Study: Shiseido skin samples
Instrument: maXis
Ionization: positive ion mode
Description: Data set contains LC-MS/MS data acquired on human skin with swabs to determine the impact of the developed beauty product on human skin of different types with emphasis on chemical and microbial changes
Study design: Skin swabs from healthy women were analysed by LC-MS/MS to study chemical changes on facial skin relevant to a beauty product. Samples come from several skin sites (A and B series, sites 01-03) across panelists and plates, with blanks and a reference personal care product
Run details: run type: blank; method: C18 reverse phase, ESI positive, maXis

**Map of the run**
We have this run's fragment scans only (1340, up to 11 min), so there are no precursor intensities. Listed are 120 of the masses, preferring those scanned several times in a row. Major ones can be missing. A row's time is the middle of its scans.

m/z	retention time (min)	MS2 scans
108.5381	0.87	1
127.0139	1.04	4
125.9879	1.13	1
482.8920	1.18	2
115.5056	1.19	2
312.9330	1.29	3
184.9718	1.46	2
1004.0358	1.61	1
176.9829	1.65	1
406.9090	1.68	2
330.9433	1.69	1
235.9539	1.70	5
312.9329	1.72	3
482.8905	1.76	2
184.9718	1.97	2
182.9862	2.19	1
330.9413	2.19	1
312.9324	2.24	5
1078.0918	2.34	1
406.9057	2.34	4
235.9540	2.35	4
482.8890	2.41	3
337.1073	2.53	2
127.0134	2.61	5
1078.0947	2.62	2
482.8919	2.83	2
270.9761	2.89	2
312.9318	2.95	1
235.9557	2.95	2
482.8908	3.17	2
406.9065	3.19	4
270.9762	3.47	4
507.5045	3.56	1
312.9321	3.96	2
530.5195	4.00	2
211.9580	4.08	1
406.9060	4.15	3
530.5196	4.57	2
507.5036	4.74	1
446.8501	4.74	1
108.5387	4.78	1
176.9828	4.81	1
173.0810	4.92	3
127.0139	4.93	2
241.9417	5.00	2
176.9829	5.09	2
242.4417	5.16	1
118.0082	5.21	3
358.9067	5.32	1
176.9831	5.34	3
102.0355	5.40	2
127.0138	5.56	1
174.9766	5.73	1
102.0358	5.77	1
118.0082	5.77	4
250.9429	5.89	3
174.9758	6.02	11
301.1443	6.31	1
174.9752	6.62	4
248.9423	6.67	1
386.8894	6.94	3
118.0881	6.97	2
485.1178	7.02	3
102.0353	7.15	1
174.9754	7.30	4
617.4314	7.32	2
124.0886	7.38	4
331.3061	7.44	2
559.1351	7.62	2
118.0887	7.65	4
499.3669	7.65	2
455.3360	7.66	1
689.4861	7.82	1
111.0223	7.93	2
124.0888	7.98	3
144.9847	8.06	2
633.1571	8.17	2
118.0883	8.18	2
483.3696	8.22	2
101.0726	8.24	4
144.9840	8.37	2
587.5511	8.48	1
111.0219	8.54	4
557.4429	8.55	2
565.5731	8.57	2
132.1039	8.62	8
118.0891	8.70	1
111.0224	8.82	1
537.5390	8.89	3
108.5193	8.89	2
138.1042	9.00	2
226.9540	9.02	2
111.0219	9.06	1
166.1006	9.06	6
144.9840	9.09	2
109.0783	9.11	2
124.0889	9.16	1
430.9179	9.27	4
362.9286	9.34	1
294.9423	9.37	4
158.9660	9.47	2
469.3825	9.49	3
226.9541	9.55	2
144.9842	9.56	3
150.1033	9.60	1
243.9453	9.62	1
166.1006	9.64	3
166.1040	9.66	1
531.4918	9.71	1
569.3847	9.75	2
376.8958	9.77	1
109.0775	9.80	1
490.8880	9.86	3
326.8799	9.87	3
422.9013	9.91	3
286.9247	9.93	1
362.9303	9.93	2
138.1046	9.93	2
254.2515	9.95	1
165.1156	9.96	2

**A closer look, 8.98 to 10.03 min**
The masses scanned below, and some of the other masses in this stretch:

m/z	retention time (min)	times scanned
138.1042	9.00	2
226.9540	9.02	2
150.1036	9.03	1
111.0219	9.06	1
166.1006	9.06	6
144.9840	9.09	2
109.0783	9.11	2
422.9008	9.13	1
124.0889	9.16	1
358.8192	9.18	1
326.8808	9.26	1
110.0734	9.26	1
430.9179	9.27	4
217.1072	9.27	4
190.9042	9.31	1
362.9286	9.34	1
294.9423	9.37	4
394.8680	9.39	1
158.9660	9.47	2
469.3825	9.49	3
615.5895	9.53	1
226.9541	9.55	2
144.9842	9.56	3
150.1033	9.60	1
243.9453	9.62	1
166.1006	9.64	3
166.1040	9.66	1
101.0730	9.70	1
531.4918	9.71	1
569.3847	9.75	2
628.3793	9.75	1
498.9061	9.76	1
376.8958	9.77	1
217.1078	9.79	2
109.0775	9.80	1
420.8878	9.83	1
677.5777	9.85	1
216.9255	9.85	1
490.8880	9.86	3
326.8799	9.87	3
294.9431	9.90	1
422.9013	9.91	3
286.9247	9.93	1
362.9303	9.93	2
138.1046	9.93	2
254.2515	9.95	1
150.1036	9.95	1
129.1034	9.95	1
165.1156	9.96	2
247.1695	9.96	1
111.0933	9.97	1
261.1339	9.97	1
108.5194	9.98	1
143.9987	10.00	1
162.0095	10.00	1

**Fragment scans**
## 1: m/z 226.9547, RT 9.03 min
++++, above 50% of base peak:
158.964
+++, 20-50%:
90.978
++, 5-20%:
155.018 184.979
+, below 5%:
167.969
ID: Likely inorganic or metal-containing ion.

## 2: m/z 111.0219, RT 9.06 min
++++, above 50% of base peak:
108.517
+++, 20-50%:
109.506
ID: Tentative composition C2H8O3P+. A better scan would help confirm this.

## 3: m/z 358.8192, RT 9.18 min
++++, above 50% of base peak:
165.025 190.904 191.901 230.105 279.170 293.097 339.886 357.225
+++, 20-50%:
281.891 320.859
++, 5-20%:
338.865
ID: Likely inorganic or metal-containing ion. A better scan would help confirm this.

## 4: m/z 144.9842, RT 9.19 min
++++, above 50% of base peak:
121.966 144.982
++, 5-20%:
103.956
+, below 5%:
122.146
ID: Tentative composition C5H2N2NaS+. A better scan would help confirm this.

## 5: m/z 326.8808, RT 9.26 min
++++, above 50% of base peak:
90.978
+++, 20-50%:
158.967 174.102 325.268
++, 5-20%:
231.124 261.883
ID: Likely inorganic or metal-containing ion. A better scan would help confirm this.

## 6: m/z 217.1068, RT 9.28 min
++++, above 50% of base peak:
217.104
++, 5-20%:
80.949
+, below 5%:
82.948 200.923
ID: Likely inorganic or metal-containing ion. A better scan would help confirm this.

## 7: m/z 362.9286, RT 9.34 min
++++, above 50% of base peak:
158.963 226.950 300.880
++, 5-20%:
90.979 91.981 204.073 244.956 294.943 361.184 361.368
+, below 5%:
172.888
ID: Likely salt cluster ion.

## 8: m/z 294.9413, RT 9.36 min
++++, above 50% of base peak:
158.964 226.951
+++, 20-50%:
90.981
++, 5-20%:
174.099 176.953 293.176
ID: Likely salt cluster ion.

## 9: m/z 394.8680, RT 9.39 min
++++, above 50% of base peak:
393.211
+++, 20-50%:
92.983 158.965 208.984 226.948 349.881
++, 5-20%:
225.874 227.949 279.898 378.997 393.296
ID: Probably not a sample metabolite as such: salt cluster ion, C3H7O8Cl2Na5K+. A better scan would help confirm this.

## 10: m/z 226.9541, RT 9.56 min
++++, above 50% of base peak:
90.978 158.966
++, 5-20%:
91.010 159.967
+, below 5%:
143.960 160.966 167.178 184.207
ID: Likely salt cluster ion. A better scan would help confirm this.

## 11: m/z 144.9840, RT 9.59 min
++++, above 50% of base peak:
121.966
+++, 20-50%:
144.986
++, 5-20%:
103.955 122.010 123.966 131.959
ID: Tentative composition C5H2N2NaS+. A better scan would help confirm this. Some main peaks are unassigned, so the spectrum may be mixed.

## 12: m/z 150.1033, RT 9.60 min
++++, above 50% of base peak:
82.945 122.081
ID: Tentative composition C8H12N3+. A better scan would help confirm this. Some main peaks are unassigned, so the spectrum may be mixed.

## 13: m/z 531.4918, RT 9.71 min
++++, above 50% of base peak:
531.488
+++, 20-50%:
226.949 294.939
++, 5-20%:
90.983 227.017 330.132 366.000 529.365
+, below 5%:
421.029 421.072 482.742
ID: Composition C32H64N2NaO2+; not identified further. This ion alone may not settle the call.

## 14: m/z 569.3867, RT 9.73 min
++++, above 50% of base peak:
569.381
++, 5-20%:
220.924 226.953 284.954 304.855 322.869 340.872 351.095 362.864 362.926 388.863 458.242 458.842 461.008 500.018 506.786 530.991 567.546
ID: Composition C33H54NaO6+; not identified further. This ion alone may not settle the call.

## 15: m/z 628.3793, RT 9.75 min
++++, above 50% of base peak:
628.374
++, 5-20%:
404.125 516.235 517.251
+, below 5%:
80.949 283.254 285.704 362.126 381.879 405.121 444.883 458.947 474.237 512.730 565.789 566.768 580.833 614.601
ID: Composition C38H50N3O5+; not identified further. A better scan would help confirm this.

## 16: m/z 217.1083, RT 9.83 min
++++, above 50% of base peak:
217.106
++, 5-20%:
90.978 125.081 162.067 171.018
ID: Likely inorganic or metal-containing ion. A better scan would help confirm this.

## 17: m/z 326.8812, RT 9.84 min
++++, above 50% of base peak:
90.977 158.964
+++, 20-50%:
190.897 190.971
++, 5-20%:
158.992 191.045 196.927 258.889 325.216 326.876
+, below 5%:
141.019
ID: Likely inorganic or metal-containing ion. A better scan would help confirm this.

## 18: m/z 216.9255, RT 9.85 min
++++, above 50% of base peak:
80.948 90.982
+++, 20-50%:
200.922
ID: Probably not a sample metabolite as such: salt cluster ion, C2H2O4ClNa4+. A better scan would help confirm this.

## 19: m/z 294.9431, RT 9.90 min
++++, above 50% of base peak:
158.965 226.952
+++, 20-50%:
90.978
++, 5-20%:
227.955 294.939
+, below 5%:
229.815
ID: Probably not a sample metabolite as such: salt cluster ion, C4O4F6Na3+.

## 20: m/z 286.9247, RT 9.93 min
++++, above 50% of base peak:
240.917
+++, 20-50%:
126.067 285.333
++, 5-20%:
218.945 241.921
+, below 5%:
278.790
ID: Likely inorganic or metal-containing ion. A better scan would help confirm this.

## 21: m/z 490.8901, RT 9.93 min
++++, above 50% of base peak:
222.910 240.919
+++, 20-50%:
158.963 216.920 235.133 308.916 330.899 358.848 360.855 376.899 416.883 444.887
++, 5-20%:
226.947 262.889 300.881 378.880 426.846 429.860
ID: Losses from the precursor: CH2O2 to 444.887, C5H8O4 to 358.848.

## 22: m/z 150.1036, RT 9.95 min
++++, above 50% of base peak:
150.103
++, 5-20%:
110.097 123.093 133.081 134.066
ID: Ion C8H12N3+, likely [M+H]+ of C8H11N3; structure open.
Annotated peaks: 150.103 = C8H12N3+ (precursor); 123.093 = C7H11N2+; 110.097 = C7H12N+
Possible structures for C8H11N3 [M+H]+ (probability): 1-methanimidoyl-4,5-dimethylpyridin-2-imine, Cc1cc(=N)n(C=N)cc1C 8%; Cyprodinil-TP CGA 249287, Cc1cc(C2CC2)nc(N)n1 4%; 3-amino-2,5-dimethyl-1H-pyridine-2-carbonitrile, CC1=CNC(C)(C#N)C(N)=C1 4%; none of these 84%

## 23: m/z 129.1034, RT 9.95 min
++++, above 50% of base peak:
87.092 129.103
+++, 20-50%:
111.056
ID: Ion C6H13N2O+, likely [M+H]+ of C6H12N2O; structure open. A better scan would help confirm this.
Annotated peaks: 129.103 = C6H13N2O+ (precursor); 87.092 = C4H11N2+

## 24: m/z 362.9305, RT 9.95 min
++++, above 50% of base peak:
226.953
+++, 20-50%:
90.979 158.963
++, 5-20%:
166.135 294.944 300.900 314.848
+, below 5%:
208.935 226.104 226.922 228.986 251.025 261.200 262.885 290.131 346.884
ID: Probably not a sample metabolite as such: salt cluster ion, C2H9O10SNa6+.

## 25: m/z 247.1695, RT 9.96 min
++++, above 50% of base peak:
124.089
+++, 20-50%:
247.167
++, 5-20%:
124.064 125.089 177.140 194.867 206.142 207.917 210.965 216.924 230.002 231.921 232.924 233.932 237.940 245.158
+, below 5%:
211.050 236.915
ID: Tentative composition C12H19N6+. A better scan would help confirm this.
Annotated peaks: 247.167 = C12H19N6+ (precursor); 206.142 = C10H16N5+; 124.089 = C6H10N3+

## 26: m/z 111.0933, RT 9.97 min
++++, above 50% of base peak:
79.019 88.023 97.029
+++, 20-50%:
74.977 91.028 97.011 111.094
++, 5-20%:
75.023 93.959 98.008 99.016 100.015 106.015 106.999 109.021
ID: Tentative composition C6H11N2+. Some main peaks are unassigned, so the spectrum may be mixed.

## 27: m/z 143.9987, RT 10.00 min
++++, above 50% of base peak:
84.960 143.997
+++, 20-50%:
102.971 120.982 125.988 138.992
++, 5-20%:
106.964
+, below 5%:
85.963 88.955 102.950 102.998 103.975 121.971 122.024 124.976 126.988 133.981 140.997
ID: Likely inorganic or metal-containing ion.

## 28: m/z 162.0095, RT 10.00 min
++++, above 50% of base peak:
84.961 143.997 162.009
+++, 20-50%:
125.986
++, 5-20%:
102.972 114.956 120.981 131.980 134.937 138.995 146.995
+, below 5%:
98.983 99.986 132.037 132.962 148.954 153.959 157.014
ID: Likely inorganic or metal-containing ion.

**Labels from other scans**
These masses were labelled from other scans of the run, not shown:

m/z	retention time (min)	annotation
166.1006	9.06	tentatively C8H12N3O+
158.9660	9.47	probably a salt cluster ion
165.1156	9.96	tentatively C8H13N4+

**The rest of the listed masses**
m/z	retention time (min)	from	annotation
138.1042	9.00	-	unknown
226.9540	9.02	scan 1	probably an inorganic or metal-containing ion
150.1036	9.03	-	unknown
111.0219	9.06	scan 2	tentatively C2H8O3P+
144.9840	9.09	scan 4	tentatively C5H2N2NaS+
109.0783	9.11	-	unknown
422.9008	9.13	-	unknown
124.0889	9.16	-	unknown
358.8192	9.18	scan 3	probably an inorganic or metal-containing ion
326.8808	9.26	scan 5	probably an inorganic or metal-containing ion
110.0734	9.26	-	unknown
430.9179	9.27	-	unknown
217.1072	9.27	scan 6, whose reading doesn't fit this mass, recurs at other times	unknown (perhaps background, or a peak's tail)
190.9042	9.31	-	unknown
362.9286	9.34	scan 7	probably a salt cluster ion
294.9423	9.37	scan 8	probably a salt cluster ion
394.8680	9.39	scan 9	probably a salt cluster ion
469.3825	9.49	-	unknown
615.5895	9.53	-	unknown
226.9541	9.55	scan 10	probably a salt cluster ion
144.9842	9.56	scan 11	tentatively C5H2N2NaS+ (the spectrum may be mixed)
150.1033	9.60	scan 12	tentatively C8H12N3+ (the spectrum may be mixed)
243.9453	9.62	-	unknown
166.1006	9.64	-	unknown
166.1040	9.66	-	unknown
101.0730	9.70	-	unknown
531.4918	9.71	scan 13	probably C32H64N2NaO2+
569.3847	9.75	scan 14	probably C33H54NaO6+
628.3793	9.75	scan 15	probably C38H50N3O5+
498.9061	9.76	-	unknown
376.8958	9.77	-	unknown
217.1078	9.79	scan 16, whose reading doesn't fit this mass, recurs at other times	unknown (perhaps background, or a peak's tail)
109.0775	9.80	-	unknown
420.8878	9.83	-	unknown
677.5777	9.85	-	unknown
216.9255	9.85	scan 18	probably a salt cluster ion
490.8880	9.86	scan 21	unknown
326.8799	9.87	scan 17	probably an inorganic or metal-containing ion
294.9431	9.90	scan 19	probably a salt cluster ion
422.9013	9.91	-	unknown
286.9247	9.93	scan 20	probably an inorganic or metal-containing ion
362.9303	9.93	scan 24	probably a salt cluster ion
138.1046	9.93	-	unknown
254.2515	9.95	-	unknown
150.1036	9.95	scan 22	probably C8H11N3 [M+H]+
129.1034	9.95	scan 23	probably C6H12N2O [M+H]+
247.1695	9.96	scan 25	tentatively C12H19N6+
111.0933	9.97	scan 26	tentatively C6H11N2+ (the spectrum may be mixed)
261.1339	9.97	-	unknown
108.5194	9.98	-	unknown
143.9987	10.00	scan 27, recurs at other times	probably an inorganic or metal-containing ion (perhaps background, or a peak's tail)
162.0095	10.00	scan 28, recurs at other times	probably an inorganic or metal-containing ion (perhaps background, or a peak's tail)